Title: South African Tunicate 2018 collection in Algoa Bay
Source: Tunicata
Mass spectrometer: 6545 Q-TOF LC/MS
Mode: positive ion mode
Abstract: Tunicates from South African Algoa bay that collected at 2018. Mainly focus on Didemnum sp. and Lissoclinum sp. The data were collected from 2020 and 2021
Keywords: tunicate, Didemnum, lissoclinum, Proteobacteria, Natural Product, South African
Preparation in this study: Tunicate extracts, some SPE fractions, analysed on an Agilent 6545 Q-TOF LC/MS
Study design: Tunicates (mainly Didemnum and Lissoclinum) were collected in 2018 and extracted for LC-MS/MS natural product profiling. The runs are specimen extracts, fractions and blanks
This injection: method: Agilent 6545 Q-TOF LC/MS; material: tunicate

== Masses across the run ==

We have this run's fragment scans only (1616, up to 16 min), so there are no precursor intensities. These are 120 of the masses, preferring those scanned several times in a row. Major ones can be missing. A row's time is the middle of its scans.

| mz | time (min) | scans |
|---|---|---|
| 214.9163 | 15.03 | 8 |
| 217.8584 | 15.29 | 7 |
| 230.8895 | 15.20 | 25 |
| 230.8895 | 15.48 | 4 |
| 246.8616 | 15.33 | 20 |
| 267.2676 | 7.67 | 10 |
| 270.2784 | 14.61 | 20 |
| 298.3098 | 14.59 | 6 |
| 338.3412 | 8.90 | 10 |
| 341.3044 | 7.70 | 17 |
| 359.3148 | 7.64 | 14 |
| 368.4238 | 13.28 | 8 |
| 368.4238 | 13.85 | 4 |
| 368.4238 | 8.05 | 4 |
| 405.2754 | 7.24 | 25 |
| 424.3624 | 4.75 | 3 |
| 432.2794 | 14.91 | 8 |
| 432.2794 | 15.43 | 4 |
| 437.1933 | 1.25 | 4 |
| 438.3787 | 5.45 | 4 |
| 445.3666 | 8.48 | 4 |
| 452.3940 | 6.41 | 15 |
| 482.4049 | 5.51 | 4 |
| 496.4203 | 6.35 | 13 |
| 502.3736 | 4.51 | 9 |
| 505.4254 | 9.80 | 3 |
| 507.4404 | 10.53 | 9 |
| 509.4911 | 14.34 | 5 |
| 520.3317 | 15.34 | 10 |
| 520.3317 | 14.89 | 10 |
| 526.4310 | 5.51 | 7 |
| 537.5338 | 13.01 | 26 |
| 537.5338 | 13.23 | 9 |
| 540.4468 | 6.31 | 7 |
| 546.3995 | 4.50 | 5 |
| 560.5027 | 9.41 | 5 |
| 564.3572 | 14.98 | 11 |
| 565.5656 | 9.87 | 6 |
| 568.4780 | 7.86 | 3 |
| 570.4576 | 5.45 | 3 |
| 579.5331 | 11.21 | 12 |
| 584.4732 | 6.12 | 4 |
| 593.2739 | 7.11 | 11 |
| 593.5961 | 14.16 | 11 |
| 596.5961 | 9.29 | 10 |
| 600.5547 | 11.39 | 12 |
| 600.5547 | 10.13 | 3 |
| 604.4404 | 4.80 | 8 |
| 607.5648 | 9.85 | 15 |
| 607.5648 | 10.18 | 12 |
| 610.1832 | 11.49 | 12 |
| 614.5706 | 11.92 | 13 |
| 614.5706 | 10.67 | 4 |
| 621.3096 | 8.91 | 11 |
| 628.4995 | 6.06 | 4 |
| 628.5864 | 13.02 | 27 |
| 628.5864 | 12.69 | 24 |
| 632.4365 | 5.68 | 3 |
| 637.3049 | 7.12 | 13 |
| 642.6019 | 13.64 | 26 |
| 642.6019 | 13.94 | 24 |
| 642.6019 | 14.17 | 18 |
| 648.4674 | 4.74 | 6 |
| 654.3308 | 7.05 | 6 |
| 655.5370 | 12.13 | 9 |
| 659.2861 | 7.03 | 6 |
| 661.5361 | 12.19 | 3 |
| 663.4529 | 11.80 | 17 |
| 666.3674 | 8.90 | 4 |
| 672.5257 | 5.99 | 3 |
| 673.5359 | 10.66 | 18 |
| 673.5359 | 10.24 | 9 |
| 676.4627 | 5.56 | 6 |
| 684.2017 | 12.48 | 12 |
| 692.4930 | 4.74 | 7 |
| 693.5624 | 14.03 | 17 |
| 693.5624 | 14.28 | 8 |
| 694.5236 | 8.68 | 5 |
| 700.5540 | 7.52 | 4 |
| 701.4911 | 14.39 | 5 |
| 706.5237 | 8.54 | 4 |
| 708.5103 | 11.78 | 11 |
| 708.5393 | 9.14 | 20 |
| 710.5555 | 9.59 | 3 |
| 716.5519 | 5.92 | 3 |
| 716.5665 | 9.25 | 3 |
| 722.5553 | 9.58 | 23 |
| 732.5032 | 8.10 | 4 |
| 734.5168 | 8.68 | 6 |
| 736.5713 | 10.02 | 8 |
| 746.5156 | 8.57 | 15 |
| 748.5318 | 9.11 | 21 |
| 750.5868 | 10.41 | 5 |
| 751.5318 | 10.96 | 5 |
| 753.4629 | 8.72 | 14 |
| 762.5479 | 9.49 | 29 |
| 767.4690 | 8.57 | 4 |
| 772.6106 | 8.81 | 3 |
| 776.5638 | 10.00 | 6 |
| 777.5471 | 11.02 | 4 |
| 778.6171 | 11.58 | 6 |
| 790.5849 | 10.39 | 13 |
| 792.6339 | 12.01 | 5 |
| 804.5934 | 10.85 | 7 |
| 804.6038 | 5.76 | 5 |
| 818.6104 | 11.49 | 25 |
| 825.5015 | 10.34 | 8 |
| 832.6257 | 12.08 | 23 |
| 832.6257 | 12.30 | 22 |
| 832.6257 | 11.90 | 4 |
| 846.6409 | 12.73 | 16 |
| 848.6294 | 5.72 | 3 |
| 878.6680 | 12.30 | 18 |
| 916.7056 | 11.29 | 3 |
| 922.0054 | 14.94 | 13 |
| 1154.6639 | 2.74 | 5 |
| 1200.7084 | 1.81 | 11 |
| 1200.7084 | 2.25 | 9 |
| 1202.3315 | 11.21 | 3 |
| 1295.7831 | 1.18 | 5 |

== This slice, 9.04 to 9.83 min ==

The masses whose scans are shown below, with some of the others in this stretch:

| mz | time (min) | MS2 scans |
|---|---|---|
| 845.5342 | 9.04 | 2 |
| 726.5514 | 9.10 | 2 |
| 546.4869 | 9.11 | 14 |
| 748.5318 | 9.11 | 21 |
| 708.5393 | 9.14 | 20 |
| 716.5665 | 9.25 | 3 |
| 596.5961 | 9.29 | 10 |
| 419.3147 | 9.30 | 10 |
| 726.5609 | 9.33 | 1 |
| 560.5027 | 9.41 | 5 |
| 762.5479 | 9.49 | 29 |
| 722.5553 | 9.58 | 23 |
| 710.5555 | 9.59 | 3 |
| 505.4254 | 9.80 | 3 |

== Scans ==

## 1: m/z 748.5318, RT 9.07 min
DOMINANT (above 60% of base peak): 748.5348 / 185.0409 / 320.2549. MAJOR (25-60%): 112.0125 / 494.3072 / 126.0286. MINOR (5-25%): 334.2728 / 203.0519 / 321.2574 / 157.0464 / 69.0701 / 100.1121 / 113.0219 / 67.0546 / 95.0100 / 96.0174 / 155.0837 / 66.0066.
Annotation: Probably HexCer 35:3;O3, C41H75NO9, as [M+Na]+. Confidence 0.73.
Peak assignments: 748.5348: C41H75NNaO9+ (precursor); 494.3072: C25H45NNaO7+; 320.2549: C18H35NNaO2+; 203.0519: C6H12NaO6+; 185.0409: C6H10NaO5+; 157.0464: C5H10NaO4+; 100.1121: C6H14N+; 95.0100: C3H4NaO2+; 69.0701: C5H9+; 67.0546: C5H7+

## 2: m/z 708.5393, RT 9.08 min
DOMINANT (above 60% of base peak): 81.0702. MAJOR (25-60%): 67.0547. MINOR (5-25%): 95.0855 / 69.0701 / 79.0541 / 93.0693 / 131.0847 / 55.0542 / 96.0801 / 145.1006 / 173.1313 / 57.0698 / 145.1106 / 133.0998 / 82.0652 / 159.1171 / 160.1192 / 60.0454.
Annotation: A weak lead: HexCer 35:4;O2, C41H73NO8, [M+H]+. A better scan would help confirm this. Confidence 0.52.
Peak assignments: 159.1171: C12H15+; 145.1006: C11H13+; 131.0847: C10H11+; 96.0801: C6H10N+; 95.0855: C7H11+; 93.0693: C7H9+; 82.0652: C5H8N+; 81.0702: C6H9+; 79.0541: C6H7+; 69.0701: C5H9+; 67.0547: C5H7+; 57.0698: C4H9+; 55.0542: C4H7+

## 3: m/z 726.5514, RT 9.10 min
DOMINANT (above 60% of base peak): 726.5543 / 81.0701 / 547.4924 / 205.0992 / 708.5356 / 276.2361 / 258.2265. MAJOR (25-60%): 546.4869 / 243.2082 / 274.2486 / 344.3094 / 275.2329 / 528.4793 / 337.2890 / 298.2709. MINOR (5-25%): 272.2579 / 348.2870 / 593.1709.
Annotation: Elutes with scan 1, and together they fit one molecule, C41H75NO9, as [M+Na]+ there and [M+H]+ here. A weak lead: HexCer 35:3;O3, C41H75NO9, [M+H]+.

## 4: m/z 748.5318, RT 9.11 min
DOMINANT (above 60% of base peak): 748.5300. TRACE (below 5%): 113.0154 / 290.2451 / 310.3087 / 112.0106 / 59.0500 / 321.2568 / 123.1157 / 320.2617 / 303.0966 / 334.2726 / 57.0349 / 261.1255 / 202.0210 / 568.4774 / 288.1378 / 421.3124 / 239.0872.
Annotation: Ion formula probably C41H75NNaO9+. A better scan would help confirm this.

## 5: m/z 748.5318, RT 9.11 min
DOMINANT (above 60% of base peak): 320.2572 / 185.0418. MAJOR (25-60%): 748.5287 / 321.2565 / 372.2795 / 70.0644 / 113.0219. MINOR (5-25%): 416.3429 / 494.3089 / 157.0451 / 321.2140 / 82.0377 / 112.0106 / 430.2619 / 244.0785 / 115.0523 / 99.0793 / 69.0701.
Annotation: Probably HexCer 35:3;O3, C41H75NO9, as [M+Na]+. A better scan would help confirm this. Confidence 0.71.
Peak assignments: 748.5287: C41H75NNaO9+ (precursor); 244.0785: C8H15NNaO6+; 185.0418: C6H10NaO5+; 70.0644: C4H8N+; 69.0701: C5H9+

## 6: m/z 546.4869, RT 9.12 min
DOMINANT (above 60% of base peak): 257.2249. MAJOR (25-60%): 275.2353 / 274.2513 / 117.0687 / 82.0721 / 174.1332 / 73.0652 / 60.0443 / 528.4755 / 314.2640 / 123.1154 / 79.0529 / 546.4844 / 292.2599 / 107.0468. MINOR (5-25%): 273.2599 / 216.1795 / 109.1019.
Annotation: Ion formula probably C35H64NO3+.

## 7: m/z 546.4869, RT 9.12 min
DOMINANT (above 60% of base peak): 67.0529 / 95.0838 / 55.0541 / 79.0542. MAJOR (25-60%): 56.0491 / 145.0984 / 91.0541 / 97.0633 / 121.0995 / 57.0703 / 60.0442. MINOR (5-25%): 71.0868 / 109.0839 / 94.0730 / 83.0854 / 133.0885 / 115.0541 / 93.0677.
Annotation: By mass alone: 115.0541 C9H7+, 91.0541 C7H7+, 83.0854 C6H11+, 79.0542 C6H7+, 60.0442 C2H6NO+, 57.0703 C4H9+, 56.0491 C3H6N+, 55.0541 C4H7+. Formula: undetermined. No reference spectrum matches.

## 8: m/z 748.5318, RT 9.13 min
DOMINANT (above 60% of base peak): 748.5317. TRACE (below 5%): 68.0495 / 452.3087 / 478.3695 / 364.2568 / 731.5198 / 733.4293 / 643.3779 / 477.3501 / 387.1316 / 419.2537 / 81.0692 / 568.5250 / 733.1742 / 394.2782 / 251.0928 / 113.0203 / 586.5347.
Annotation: Ion formula probably C41H75NNaO9+. A better scan would help confirm this.

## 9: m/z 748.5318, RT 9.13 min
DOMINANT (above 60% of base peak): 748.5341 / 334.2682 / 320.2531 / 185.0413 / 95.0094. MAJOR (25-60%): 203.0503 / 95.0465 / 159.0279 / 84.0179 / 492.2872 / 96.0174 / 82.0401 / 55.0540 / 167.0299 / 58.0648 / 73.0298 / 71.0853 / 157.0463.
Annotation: Ion formula probably C41H75NNaO9+. A better scan would help confirm this.

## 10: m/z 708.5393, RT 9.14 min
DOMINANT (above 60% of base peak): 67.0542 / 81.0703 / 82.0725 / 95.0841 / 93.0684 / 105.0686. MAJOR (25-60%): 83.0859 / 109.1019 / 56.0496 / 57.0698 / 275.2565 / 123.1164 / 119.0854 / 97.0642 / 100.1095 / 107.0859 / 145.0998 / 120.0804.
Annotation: Ion C41H74NO8+, likely [M+H-H2O]+ of C41H75NO9; structure open. A better scan would help confirm this. Confidence 0.84.
Peak assignments: 275.2565: C16H35O3+; 123.1164: C9H15+; 120.0804: C8H10N+; 119.0854: C9H11+; 109.1019: C8H13+; 107.0859: C8H11+; 97.0642: C6H9O+; 83.0859: C6H11+; 81.0703: C6H9+; 67.0542: C5H7+; 57.0698: C4H9+; 56.0496: C3H6N+

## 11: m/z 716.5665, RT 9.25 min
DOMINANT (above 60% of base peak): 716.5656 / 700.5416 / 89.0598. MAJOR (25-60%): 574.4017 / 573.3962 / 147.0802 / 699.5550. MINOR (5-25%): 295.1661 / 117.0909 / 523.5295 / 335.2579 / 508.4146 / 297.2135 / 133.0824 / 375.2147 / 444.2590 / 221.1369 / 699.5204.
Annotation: Ion formula probably C40H78NO9+. A better scan would help confirm this.

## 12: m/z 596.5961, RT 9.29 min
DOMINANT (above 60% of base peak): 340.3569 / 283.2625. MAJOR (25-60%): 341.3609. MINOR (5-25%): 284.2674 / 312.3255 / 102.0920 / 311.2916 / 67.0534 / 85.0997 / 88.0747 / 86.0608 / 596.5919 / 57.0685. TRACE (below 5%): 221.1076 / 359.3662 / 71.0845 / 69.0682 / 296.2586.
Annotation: Ion formula probably C38H78NO3+. Confidence 0.59.
Peak assignments: 596.5919: C38H78NO3+ (precursor); 340.3569: C22H46NO+; 312.3255: C20H42NO+; 283.2625: C18H35O2+; 102.0920: C5H12NO+; 88.0747: C4H10NO+; 86.0608: C4H8NO+; 71.0845: C5H11+; 67.0534: C5H7+

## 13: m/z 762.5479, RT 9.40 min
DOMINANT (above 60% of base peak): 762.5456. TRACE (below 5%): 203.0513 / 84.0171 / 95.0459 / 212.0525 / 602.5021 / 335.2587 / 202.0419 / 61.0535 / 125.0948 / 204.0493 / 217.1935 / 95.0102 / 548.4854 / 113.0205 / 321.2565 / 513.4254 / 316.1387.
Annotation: Ion formula probably C44H77NO7P+. A better scan would help confirm this.

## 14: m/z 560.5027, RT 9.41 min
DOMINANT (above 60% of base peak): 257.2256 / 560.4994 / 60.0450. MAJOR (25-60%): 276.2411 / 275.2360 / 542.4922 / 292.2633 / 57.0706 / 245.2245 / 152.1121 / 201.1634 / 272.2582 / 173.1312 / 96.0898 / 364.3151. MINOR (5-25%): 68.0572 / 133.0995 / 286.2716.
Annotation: Precursor loses H2O to 542.4922. By mass alone: 60.0450 C2H6NO+, 57.0706 C4H9+. Formula: undetermined. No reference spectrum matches.

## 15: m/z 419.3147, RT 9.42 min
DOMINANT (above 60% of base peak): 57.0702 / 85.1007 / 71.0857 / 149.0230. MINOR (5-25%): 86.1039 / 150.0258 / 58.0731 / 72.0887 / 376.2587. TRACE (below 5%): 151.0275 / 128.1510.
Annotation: Ranked ion formulas (unconfirmed): C26H43O4+ 0.69. If right, neutral C26H42O4, [M+H]+. If C26H43O4+: assigned ions: 149.0230 C8H5O3+, 85.1007 C6H13+, 71.0857 C5H11+, 57.0702 C4H9+. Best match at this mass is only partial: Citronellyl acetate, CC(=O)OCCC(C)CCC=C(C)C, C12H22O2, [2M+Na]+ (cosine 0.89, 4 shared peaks).

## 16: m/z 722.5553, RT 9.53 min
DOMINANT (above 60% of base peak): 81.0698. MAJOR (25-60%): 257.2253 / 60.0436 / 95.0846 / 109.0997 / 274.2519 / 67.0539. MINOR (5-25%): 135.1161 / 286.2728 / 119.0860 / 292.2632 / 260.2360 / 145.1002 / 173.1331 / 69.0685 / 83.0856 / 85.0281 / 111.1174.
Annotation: Ion formula probably C42H76NO8+. Confidence 0.77.
Peak assignments: 292.2632: C19H34NO+; 286.2728: C17H36NO2+; 274.2519: C19H32N+; 260.2360: C18H30N+; 257.2253: C19H29+; 173.1331: C13H17+; 145.1002: C11H13+; 135.1161: C10H15+; 119.0860: C9H11+; 111.1174: C8H15+; 95.0846: C7H11+; 85.0281: C4H5O2+; 83.0856: C6H11+; 81.0698: C6H9+; 67.0539: C5H7+; 60.0436: C2H6NO+

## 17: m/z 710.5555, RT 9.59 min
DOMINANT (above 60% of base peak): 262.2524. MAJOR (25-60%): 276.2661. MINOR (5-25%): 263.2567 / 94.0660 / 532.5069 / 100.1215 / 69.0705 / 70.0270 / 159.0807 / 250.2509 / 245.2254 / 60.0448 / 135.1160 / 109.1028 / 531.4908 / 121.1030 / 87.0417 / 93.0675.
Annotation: Probably HexCer 35:3;O2, C41H75NO8, as [M+H]+. Confidence 0.74.
Peak assignments: 532.5069: C35H66NO2+; 531.4908: C39H63+; 262.2524: C18H32N+; 245.2254: C18H29+; 159.0807: C11H11O+; 135.1160: C10H15+; 94.0660: C6H8N+; 69.0705: C5H9+; 60.0448: C2H6NO+

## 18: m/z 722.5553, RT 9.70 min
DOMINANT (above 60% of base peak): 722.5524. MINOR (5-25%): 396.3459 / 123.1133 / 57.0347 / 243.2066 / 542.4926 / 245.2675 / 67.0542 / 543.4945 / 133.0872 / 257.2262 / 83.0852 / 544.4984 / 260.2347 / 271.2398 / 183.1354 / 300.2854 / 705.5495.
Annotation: Ion formula probably C42H76NO8+. Confidence 0.57.
Peak assignments: 722.5524: C42H76NO8+ (precursor); 705.5495: C42H75NO7+•; 544.4984: C40H64+•; 543.4945: C40H63+; 542.4926: C36H64NO2+; 396.3459: C24H46NO3+; 257.2262: C19H29+; 83.0852: C6H11+; 67.0542: C5H7+

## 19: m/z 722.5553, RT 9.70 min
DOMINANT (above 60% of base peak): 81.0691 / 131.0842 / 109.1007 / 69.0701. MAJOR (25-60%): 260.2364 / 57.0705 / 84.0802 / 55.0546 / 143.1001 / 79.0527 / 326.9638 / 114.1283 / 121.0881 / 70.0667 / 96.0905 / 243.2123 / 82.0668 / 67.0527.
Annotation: Ion formula probably C42H76NO8+. A better scan would help confirm this. Confidence 0.78.
Peak assignments: 260.2364: C18H30N+; 121.0881: C8H11N+•; 114.1283: C7H16N+; 109.1007: C8H13+; 84.0802: C5H10N+; 81.0691: C6H9+; 69.0701: C5H9+; 57.0705: C4H9+; 55.0546: C4H7+

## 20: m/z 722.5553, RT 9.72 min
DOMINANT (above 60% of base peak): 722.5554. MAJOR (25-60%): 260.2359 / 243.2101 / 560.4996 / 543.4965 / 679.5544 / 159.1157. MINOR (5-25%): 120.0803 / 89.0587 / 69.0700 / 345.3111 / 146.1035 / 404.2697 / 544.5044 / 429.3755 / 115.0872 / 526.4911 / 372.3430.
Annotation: Ion formula probably C42H76NO8+. A better scan would help confirm this. Confidence 0.77.
Peak assignments: 722.5554: C42H76NO8+ (precursor); 543.4965: C33H67O5+; 260.2359: C18H30N+; 243.2101: C18H27+; 120.0803: C8H10N+; 69.0700: C5H9+

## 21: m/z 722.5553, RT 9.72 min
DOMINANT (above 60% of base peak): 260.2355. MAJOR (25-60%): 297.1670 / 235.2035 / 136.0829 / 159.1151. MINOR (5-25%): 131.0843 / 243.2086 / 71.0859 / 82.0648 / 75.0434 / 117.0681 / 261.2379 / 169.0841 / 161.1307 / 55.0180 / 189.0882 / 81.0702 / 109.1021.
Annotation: Ion formula probably C42H76NO8+. A better scan would help confirm this. Confidence 0.77.
Peak assignments: 109.1021: C8H13+; 82.0648: C5H8N+; 81.0702: C6H9+; 75.0434: C3H7O2+; 71.0859: C5H11+; 55.0180: C3H3O+

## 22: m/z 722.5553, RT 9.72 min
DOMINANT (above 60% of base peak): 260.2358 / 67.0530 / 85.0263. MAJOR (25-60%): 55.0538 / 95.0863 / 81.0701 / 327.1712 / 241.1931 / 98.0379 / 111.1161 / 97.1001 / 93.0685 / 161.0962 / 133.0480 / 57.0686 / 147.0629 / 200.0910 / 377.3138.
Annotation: Ion formula probably C42H76NO8+. A better scan would help confirm this.

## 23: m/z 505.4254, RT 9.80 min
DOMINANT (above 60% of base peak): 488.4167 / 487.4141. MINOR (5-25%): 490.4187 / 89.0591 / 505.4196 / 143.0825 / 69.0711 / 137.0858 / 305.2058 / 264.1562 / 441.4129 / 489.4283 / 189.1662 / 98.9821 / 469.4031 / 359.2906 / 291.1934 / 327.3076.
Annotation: Ion formula probably C32H57O4+. A better scan would help confirm this. Much of the strong signal is not assigned to this ion.

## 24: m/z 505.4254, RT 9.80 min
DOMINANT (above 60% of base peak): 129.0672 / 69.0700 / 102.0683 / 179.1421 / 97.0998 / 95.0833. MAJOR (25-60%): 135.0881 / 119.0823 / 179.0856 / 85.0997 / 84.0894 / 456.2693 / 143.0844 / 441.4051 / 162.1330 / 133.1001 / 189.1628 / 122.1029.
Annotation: Ion formula probably C32H57O4+.

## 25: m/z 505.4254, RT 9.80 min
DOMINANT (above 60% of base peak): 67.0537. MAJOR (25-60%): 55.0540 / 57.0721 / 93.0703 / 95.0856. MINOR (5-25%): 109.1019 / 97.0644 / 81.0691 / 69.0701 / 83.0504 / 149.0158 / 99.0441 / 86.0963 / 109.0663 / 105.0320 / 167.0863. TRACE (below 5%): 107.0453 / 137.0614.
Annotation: By mass alone: 167.0863 C13H11+, 109.1019 C8H13+, 99.0441 C5H7O2+, 95.0856 C7H11+, 93.0703 C7H9+, 86.0963 C5H12N+, 81.0691 C6H9+, 69.0701 C5H9+, 67.0537 C5H7+, 55.0540 C4H7+. Formula: undetermined. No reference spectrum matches.

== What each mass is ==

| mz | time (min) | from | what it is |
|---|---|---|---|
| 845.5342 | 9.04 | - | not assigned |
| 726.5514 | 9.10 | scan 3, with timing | probably [M+H]+ of the molecule that gives 748.5318 (likely HexCer 35:3;O3) |
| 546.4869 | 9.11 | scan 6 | tentatively C35H64NO3+ |
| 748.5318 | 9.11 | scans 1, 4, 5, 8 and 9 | likely HexCer 35:3;O3, C41H75NO9 [M+Na]+ |
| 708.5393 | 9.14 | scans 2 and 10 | tentatively HexCer 35:4;O2, C41H73NO8 [M+H]+ |
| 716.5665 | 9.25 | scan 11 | tentatively C40H78NO9+ |
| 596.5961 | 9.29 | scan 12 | tentatively C38H78NO3+ |
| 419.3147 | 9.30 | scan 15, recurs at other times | not assigned (perhaps background, or a peak's tail) |
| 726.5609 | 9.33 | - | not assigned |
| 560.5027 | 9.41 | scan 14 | not assigned |
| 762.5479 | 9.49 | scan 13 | tentatively C44H77NO7P+ |
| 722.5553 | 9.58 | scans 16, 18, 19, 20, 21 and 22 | tentatively C42H76NO8+ |
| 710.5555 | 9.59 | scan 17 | likely HexCer 35:3;O2, C41H75NO8 [M+H]+ |
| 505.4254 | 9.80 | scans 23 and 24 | tentatively C32H57O4+ (the spectrum may be mixed) |

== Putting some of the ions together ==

- At 9.11 min, 2 masses probably come from one molecule, likely HexCer 35:3;O3 (C41H75NO9): 748.5318 [M+Na]+ and 726.5514 [M+H]+.